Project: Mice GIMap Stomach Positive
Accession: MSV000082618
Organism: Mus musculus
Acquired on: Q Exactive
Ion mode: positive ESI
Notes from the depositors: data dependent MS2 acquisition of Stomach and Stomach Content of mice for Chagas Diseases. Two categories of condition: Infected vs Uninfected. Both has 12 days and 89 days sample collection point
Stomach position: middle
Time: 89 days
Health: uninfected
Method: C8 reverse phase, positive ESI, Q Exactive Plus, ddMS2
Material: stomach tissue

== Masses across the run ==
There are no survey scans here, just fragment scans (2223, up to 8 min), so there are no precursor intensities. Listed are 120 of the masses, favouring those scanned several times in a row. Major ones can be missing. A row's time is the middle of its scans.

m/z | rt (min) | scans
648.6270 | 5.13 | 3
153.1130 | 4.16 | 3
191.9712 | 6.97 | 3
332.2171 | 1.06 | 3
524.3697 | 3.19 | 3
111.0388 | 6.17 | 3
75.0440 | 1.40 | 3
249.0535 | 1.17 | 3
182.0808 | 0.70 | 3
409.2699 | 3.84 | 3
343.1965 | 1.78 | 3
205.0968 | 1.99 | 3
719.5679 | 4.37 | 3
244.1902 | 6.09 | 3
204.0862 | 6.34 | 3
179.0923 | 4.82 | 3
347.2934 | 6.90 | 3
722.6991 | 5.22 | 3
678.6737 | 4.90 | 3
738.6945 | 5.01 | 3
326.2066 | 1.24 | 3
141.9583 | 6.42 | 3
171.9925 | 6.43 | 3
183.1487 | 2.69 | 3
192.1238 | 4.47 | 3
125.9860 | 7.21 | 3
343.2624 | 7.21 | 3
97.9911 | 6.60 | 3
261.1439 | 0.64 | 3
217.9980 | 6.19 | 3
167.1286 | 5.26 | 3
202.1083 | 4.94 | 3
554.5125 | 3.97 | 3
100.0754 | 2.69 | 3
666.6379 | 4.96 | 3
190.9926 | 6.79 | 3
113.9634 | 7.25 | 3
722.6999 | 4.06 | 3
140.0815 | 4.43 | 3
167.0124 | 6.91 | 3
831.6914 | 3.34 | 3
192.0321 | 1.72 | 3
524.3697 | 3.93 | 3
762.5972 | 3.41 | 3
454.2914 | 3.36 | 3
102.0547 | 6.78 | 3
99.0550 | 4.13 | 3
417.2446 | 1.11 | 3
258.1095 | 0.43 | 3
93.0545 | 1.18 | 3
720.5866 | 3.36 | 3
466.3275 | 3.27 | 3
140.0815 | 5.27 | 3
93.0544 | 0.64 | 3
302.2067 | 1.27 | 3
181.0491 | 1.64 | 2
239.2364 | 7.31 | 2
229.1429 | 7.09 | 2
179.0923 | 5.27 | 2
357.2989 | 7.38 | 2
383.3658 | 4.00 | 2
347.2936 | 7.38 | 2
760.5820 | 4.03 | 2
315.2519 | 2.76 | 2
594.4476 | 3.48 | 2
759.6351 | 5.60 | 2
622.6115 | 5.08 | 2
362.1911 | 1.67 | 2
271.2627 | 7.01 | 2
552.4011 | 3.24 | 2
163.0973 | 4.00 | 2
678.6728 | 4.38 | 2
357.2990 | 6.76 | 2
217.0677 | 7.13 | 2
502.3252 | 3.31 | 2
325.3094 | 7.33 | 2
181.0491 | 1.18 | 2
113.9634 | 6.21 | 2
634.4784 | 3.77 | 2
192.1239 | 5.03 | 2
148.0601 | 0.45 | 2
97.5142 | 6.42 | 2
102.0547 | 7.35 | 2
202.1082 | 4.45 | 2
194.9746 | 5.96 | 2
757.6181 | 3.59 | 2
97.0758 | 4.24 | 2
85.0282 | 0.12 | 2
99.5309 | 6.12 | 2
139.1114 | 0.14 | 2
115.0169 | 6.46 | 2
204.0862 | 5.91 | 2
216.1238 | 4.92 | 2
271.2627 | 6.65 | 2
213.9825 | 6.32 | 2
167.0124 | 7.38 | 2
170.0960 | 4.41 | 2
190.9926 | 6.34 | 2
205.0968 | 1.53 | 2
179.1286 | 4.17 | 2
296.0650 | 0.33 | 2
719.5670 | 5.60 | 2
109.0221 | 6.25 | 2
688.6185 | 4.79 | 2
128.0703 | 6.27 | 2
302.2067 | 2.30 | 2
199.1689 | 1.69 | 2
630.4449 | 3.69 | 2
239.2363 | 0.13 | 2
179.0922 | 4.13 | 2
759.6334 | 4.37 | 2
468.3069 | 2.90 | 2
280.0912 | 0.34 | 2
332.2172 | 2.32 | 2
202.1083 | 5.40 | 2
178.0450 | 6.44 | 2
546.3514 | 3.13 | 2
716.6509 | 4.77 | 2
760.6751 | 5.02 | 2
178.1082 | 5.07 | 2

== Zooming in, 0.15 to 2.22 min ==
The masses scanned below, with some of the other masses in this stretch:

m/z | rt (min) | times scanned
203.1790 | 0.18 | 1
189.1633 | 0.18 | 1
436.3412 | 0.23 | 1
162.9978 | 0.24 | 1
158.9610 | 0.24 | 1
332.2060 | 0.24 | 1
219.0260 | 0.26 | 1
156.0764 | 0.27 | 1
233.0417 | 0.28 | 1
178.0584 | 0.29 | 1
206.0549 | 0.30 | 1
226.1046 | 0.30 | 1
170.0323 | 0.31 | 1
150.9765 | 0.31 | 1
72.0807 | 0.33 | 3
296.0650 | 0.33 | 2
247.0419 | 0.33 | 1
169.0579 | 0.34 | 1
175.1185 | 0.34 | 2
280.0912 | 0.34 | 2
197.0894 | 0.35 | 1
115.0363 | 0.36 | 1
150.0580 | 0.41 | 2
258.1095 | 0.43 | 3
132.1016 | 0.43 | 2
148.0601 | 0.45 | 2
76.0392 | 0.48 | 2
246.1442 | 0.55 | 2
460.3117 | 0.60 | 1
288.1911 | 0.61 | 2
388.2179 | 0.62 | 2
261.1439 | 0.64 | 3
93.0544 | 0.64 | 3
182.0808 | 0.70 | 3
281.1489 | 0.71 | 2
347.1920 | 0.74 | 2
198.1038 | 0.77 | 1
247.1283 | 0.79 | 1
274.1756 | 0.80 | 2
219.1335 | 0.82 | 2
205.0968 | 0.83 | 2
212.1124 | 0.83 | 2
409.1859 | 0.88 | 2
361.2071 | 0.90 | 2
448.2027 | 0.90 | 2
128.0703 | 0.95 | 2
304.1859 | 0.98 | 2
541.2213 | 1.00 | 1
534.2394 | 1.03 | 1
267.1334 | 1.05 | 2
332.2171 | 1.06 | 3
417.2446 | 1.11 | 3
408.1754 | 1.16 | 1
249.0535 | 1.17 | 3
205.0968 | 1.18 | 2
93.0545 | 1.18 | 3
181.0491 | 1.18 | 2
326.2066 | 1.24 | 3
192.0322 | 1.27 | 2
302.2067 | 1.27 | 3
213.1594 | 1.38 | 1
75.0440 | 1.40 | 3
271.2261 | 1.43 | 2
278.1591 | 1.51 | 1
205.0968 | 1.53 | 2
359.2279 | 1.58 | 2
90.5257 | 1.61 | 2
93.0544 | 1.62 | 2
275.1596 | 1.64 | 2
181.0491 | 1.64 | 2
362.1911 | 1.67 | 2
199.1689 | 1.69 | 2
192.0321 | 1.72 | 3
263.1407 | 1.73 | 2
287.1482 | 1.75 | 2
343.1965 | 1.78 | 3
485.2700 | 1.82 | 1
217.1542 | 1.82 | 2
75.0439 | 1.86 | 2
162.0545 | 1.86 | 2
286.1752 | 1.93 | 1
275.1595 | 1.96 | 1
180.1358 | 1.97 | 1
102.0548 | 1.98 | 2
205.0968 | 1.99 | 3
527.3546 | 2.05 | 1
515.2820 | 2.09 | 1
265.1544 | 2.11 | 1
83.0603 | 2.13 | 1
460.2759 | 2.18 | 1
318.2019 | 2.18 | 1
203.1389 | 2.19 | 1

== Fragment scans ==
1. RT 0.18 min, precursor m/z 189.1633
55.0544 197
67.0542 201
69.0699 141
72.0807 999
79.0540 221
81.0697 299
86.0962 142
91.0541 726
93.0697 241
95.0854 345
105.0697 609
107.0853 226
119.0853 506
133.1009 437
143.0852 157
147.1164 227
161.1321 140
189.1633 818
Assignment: Neutral losses: C2H4 to 161.1321, C3H6 to 147.1164, C4H8 to 133.1009. Low-mass fragments fit 133.1009 C10H13+, 119.0853 C9H11+, 105.0697 C8H9+, 95.0854 C7H11+, 91.0541 C7H7+. Often a marker: 91.0541 (benzyl or tropylium); isomers are possible. No formula scored well. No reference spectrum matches.

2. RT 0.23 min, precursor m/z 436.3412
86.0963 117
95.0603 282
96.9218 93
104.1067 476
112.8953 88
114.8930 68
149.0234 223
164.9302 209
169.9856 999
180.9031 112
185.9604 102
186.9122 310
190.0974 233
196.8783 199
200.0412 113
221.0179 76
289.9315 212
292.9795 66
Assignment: Best ion formula, uncertain: C26H46NO4+. This scan alone may not settle the call. Some main peaks are unassigned, so the spectrum may be mixed.

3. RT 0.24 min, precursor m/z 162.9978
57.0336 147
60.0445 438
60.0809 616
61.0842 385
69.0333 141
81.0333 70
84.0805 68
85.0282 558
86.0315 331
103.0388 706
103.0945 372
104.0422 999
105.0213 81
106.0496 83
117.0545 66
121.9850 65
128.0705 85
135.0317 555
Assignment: Likely inorganic or metal-containing ion. This scan alone may not settle the call.

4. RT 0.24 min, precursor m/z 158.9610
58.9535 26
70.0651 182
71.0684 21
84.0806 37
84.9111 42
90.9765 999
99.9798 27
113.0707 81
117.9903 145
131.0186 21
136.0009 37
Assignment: Likely inorganic or metal-containing ion. This scan alone may not settle the call.

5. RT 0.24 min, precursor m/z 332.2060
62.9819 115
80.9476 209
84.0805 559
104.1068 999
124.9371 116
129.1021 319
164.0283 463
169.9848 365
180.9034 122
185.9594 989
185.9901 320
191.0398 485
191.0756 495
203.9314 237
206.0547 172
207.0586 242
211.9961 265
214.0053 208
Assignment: Low-mass fragments fit 129.1021 C6H13N2O+, 104.1068 C5H14NO+, 84.0805 C5H10N+. Often a marker: 104.1068 (choline), 84.0805 (lysine or pipecolate immonium); isomers are possible. No formula scored well. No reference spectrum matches.

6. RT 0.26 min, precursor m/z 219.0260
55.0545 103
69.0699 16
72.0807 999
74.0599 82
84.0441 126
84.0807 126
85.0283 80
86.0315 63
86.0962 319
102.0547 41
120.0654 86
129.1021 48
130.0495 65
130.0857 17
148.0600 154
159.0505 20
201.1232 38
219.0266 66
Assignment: Low-mass fragments fit 130.0495 C5H8NO3+, 85.0283 C4H5O2+, 84.0441 C4H6NO+, 74.0599 C3H8NO+. No formula scored well. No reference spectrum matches.

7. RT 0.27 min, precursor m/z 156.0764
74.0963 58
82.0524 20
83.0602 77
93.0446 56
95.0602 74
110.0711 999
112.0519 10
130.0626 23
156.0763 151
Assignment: Neutral formula C6H9N3O2 ([M+H]+); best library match histidine, SMILES NC(Cc1cnc[nH]1)C(=O)O.

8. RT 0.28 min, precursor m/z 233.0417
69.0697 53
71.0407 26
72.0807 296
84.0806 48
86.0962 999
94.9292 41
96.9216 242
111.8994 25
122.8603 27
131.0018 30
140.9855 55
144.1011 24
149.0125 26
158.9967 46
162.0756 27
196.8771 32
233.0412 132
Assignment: Low-mass fragments fit 72.0807 C4H10N+. No formula scored well. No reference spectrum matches.

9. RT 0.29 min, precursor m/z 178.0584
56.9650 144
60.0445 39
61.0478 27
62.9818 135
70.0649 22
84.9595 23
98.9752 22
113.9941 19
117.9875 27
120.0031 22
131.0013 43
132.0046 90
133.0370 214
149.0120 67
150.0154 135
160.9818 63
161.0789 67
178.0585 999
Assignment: Appears at about the same time as scan 7, and the two masses fit one molecule, C6H9N3O2, as [M+H]+ there and [M+Na]+ here. The ion is then C6H9N3NaO2+.

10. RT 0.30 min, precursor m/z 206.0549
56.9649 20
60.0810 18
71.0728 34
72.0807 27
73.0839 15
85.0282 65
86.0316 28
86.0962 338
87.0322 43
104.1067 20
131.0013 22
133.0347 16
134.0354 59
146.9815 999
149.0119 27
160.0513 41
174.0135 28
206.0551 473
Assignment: Neutral losses: C3H9N to 146.9815. Fragments: 146.9815 C2H5NaO4P+, 86.0962 C5H12N+. [M+Na]+ of C5H14NO4P, probably Phosphocholine, C[N+](C)(C)CCOP(=O)([O-])O.
Candidates for C5H14NO4P [M+Na]+, with the chance of each:
- Phosphocholine, C[N+](C)(C)CCOP(=O)([O-])O: 89%
- other: 11%

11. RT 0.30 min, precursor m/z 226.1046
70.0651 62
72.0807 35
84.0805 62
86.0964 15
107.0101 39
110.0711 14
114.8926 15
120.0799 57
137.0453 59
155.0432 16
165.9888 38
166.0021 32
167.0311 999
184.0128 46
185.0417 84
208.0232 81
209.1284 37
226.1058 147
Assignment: Neutral losses: C3H9N to 167.0311. Tentatively Acetylcarnitine, CC(=O)OC(CC(=O)O)C[N+](C)(C)C (C9H17NO4, [M+Na]+).
Candidates for C9H18NO4 [M+Na]+, with the chance of each:
- Acetylcarnitine, CC(=O)OC(CC(=O)O)C[N+](C)(C)C: 62%
- other: 38%

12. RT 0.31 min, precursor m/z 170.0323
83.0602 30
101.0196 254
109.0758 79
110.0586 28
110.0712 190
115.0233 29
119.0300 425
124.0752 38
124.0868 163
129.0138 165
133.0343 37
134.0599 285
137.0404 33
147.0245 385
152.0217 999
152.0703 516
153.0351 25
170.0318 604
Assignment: Neutral losses: H2O to 152.0217. Best ion formula, uncertain: C4H9KN3O2+. This ion alone may not settle the call.

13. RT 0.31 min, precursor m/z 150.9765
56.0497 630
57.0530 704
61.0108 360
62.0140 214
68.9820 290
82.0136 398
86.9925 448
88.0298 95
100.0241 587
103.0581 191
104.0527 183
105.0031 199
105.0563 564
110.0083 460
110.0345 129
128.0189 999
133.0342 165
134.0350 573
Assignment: No formula scored well. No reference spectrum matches.

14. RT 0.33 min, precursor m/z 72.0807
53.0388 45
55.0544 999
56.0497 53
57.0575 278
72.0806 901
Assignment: Neutral losses: NH3 to 55.0544. Fragments: 56.0497 C3H6N+, 55.0544 C4H7+. The ion is C4H10N+.

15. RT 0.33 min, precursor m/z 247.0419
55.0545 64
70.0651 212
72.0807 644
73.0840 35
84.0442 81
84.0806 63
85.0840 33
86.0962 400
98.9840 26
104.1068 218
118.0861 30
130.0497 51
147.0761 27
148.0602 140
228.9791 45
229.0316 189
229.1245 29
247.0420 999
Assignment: Neutral losses: H2O to 229.0316. Low-mass fragments fit 84.0442 C4H6NO+. Candidate ion formulas, none certain: C5H15N2O5S2+ 0.18. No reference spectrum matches.

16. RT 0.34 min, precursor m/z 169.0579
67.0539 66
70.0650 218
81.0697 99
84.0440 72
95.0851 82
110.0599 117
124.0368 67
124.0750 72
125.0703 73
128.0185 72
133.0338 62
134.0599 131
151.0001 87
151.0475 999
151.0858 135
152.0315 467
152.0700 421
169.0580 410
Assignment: Neutral losses: NH3 to 152.0315, H2O to 151.0475. Ion C5H10N2NaO3+, likely [M+Na]+ of C5H10N2O3; structure open. This scan alone may not settle the call.
Candidates for C5H10N2O3 [M+Na]+, with the chance of each:
- Glutamine, NC(=O)CCC(N)C(=O)O: 35%
- other: 65%

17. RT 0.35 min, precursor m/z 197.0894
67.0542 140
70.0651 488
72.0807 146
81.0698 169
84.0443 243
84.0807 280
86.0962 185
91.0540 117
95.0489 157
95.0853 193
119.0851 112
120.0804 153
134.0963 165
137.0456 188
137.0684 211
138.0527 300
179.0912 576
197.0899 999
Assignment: Neutral losses: C2H4O2 to 137.0684. Ion C7H14N2NaO3+, likely [M+Na]+ of C7H14N2O3; structure open. This ion alone may not settle the call.

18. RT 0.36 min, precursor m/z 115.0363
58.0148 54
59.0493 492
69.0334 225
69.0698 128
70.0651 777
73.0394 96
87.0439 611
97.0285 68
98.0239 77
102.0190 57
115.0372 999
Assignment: Low-mass fragments fit 73.0394 C2H5N2O+, 59.0493 C3H7O+. No formula scored well. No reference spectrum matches.

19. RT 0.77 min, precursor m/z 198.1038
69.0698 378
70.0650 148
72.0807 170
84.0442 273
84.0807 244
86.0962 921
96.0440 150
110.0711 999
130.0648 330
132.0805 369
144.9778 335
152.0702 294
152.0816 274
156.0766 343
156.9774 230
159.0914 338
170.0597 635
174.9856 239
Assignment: Low-mass fragments fit 130.0648 C9H8N+, 110.0711 C5H8N3+, 86.0962 C5H12N+, 84.0807 C5H10N+, 69.0698 C5H9+. Often a marker: 130.0648 (indole methylene), 110.0711 (histidine immonium), 86.0962 (leucine or isoleucine immonium); isomers are possible. No formula scored well. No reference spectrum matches.

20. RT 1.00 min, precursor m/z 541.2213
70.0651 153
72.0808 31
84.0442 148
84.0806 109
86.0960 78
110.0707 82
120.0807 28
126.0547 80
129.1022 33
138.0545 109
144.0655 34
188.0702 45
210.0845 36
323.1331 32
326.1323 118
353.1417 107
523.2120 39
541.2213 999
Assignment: Neutral losses: H2O to 523.2120. Low-mass fragments fit 138.0545 C7H8NO2+, 110.0707 C5H8N3+, 84.0806 C5H10N+, 84.0442 C4H6NO+, 70.0651 C4H8N+. Often a marker: 110.0707 (histidine immonium), 84.0806 (lysine or pipecolate immonium), 84.0442 (glutamate or glutamine fragment); isomers are possible. No formula scored well. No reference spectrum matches.

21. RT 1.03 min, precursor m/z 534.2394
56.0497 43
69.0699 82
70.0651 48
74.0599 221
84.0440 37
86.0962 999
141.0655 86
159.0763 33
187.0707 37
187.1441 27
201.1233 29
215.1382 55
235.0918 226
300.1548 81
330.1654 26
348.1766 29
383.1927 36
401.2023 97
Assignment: Fragment formulas: 235.0918 C8H15N2O6+, 86.0962 C5H12N+. Best ion formula, uncertain: C21H36N5O11+.

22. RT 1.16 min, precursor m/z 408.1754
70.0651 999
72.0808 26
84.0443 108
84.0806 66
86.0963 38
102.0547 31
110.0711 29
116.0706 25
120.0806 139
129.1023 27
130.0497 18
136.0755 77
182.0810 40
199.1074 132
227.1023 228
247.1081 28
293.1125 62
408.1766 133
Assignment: [M+H]+ of C19H25N3O7; probably Pro-Glu-Tyr, O=C(O)CCC(NC(=O)C1CCCN1)C(=O)NC(Cc1ccc(O)cc1)C(=O)O or a near isomer.

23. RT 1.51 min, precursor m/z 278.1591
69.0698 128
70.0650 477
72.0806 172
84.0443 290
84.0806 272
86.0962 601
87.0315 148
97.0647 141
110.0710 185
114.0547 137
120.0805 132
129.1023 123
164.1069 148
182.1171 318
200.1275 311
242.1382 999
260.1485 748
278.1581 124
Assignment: Neutral losses: H2O to 260.1485, 2 H2O to 242.1382. Best ion formula, uncertain: C12H24NO6+. This scan alone may not settle the call.

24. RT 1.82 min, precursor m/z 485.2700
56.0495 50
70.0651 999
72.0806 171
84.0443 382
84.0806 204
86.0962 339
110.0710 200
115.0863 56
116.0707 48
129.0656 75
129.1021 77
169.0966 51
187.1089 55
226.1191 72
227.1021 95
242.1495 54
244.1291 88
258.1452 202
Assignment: Peaks explained: 110.0710 C5H8N3+, 86.0962 C5H12N+, 84.0806 C5H10N+, 84.0443 C4H6NO+, 72.0806 C4H10N+, 70.0651 C4H8N+. Ion C21H37N6O7+, likely [M+H]+ of C21H36N6O7; structure open.

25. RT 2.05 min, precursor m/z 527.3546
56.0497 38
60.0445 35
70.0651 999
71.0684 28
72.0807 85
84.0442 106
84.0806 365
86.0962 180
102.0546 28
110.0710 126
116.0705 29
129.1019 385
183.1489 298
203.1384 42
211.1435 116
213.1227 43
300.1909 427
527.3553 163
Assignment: Ion C25H47N6O6+, likely [M+H]+ of C25H46N6O6; structure open.

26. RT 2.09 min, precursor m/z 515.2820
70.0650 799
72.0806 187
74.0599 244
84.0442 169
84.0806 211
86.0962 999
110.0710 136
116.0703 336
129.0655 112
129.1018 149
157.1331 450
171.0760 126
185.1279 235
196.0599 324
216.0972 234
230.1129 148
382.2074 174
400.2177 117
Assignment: Ion C22H39N6O8+, likely [M+H]+ of C22H38N6O8; structure open. This scan alone may not settle the call.
Candidates for C22H38N6O8 [M+H]+, with the chance of each:
- CC(C)CC(NC(=O)C(C)NC(=O)C1CCCN1)C(=O)NC(CO)C(=O)NC(CCC(N)=O)C(=O)O (in silico): 11%
- other: 89%

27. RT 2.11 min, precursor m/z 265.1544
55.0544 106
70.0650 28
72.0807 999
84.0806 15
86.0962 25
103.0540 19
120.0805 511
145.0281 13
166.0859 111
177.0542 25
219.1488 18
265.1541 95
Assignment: [M+H]+ of C14H20N2O3; probably Valylphenylalanine, CC(C)C(N)C(=O)NC(Cc1ccccc1)C(=O)O or a near isomer.

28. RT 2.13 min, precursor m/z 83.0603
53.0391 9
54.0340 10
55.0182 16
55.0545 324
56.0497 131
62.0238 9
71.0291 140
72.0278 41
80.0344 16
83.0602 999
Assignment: Neutral losses: HCN to 56.0497. Ion C4H7N2+, likely [M+H]+ of C4H6N2; structure open.

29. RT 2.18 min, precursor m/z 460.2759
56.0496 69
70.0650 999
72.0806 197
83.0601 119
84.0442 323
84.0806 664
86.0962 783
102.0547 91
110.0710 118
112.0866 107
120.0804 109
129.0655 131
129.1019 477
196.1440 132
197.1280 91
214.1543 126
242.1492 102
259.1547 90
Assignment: Ion C20H38N5O7+, likely [M+H]+ of C20H37N5O7; structure open. This scan alone may not settle the call.

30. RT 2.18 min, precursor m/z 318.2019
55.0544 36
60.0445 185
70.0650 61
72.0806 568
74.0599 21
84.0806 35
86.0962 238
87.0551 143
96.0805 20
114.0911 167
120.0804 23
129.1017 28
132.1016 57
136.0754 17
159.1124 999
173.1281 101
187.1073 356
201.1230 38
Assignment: Ion C14H28N3O5+, likely [M+H]+ of C14H27N3O5; structure open.
Candidates for C14H27N3O5 [M+H]+, with the chance of each:
- Ser-Val-Ile, CCC(C)C(NC(=O)C(NC(=O)C(N)CO)C(C)C)C(=O)O: 20%
- Ser-Val-Leu, CC(C)CC(NC(=O)C(NC(=O)C(N)CO)C(C)C)C(=O)O: 15%
- Ser-Leu-Val, CC(C)CC(NC(=O)C(N)CO)C(=O)NC(C(=O)O)C(C)C: 7%
- other: 58%

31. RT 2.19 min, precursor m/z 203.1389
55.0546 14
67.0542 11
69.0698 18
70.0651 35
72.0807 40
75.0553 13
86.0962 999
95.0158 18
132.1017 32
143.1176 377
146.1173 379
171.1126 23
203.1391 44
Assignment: Neutral losses: C2H4O2 to 143.1176. Tentatively methyl (2S)-2-[(2-aminoacetyl)amino]-4-methylpentanoate, COC(=O)C(CC(C)C)NC(=O)CN or a related isomer (C9H18N2O3, [M+H]+).

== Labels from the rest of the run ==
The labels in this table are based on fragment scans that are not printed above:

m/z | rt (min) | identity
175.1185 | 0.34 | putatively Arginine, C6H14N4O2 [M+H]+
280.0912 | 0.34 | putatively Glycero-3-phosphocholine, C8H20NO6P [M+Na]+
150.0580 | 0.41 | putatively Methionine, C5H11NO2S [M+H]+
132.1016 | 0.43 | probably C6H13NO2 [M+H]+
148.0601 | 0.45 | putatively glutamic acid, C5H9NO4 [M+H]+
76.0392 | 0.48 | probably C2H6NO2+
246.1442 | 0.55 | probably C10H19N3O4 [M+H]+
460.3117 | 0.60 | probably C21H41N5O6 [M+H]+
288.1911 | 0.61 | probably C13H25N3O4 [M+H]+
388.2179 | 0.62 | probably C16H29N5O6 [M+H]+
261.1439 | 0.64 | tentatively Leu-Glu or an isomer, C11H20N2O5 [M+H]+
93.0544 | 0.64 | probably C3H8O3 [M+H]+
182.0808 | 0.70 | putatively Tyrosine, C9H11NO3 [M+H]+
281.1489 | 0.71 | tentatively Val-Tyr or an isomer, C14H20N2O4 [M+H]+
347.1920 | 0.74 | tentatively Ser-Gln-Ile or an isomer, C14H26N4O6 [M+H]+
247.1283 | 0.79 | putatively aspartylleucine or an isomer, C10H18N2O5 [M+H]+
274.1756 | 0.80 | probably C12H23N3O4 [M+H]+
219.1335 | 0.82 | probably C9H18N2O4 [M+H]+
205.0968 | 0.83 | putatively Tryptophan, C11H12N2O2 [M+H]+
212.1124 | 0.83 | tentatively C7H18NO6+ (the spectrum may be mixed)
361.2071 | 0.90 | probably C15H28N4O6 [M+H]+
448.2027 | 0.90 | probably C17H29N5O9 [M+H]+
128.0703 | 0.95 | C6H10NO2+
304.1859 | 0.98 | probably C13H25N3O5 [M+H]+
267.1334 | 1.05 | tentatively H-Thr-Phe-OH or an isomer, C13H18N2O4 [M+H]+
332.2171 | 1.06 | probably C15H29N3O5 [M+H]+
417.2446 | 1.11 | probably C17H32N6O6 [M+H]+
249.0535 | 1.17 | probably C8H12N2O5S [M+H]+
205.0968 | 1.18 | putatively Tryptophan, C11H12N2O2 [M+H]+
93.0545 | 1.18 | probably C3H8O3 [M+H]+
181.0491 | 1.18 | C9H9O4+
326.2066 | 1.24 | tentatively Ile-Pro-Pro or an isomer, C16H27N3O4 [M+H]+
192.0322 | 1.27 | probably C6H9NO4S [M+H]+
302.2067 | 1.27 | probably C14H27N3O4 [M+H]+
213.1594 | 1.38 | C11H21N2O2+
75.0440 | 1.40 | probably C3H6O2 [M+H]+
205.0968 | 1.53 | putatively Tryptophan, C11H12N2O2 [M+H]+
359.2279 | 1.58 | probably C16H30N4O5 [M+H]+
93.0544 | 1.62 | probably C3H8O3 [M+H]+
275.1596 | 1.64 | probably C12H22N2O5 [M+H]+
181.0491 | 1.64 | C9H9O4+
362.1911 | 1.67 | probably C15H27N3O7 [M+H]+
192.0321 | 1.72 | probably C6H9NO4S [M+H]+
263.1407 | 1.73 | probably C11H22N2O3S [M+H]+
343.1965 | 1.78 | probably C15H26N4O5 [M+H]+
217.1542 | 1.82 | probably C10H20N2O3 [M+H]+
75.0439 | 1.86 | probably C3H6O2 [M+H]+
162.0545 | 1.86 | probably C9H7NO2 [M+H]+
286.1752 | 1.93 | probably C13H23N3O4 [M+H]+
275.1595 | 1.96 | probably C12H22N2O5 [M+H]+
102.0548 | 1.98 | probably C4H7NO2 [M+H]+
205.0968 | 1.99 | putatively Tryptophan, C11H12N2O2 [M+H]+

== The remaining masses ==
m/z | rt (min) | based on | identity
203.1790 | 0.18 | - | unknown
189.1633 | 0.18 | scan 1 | unknown
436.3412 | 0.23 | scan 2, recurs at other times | tentatively C26H46NO4+ (the spectrum may be mixed) (perhaps background, or a peak's tail)
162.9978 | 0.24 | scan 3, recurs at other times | probably an inorganic or metal-containing ion (perhaps background, or a peak's tail)
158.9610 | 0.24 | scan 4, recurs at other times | probably an inorganic or metal-containing ion (perhaps background, or a peak's tail)
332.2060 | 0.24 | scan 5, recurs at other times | unknown (perhaps background, or a peak's tail)
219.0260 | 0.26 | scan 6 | unknown
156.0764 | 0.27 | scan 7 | putatively histidine, C6H9N3O2 [M+H]+
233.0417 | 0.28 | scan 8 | unknown
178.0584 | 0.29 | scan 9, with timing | probably [M+Na]+ of the molecule that gives 156.0764 (putatively histidine)
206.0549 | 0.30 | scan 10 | likely Phosphocholine, C5H14NO4P [M+Na]+
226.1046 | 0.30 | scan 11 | tentatively Acetylcarnitine, C9H17NO4 [M+Na]+
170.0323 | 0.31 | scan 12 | tentatively C4H9KN3O2+
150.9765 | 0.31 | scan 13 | unknown
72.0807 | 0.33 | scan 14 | C4H10N+
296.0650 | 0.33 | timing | probably [M+K]+ of the molecule that gives 280.0912 (putatively Glycero-3-phosphocholine)
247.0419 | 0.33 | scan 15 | unknown
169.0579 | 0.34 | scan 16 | probably C5H10N2O3 [M+Na]+
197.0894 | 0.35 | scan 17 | probably C7H14N2O3 [M+Na]+
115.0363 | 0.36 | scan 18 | unknown
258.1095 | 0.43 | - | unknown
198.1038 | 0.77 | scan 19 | unknown
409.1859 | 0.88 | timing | probably [2M+H]+ of the molecule that gives 205.0968 (putatively Tryptophan)
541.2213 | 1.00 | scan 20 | unknown
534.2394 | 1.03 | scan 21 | tentatively C21H36N5O11+
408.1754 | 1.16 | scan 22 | likely Pro-Glu-Tyr or an isomer, C19H25N3O7 [M+H]+
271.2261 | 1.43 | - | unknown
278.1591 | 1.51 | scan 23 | tentatively C12H24NO6+
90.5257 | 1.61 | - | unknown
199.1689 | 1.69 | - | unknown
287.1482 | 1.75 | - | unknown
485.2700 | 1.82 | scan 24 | probably C21H36N6O7 [M+H]+
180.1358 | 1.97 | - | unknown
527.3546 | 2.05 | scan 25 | probably C25H46N6O6 [M+H]+
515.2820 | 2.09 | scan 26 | probably C22H38N6O8 [M+H]+
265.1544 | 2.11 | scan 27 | likely Valylphenylalanine or an isomer, C14H20N2O3 [M+H]+
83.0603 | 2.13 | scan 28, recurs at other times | probably C4H6N2 [M+H]+ (perhaps background, or a peak's tail)
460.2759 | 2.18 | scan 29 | probably C20H37N5O7 [M+H]+
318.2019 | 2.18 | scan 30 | probably C14H27N3O5 [M+H]+
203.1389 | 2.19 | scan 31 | tentatively methyl (2S)-2-[(2-aminoacetyl)amino]-4-methylpentanoate or an isomer, C9H18N2O3 [M+H]+

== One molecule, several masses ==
- At 0.27 min, 2 masses probably come from one molecule, putatively histidine (C6H9N3O2): 156.0764 [M+H]+ and 178.0584 [M+Na]+.
- At 0.34 min, 2 masses probably come from one molecule, putatively Glycero-3-phosphocholine (C8H20NO6P): 280.0912 [M+Na]+ and 296.0650 [M+K]+.
- At 0.83 min, 2 masses probably come from one molecule, putatively Tryptophan (C11H12N2O2): 205.0968 [M+H]+ and 409.1859 [2M+H]+.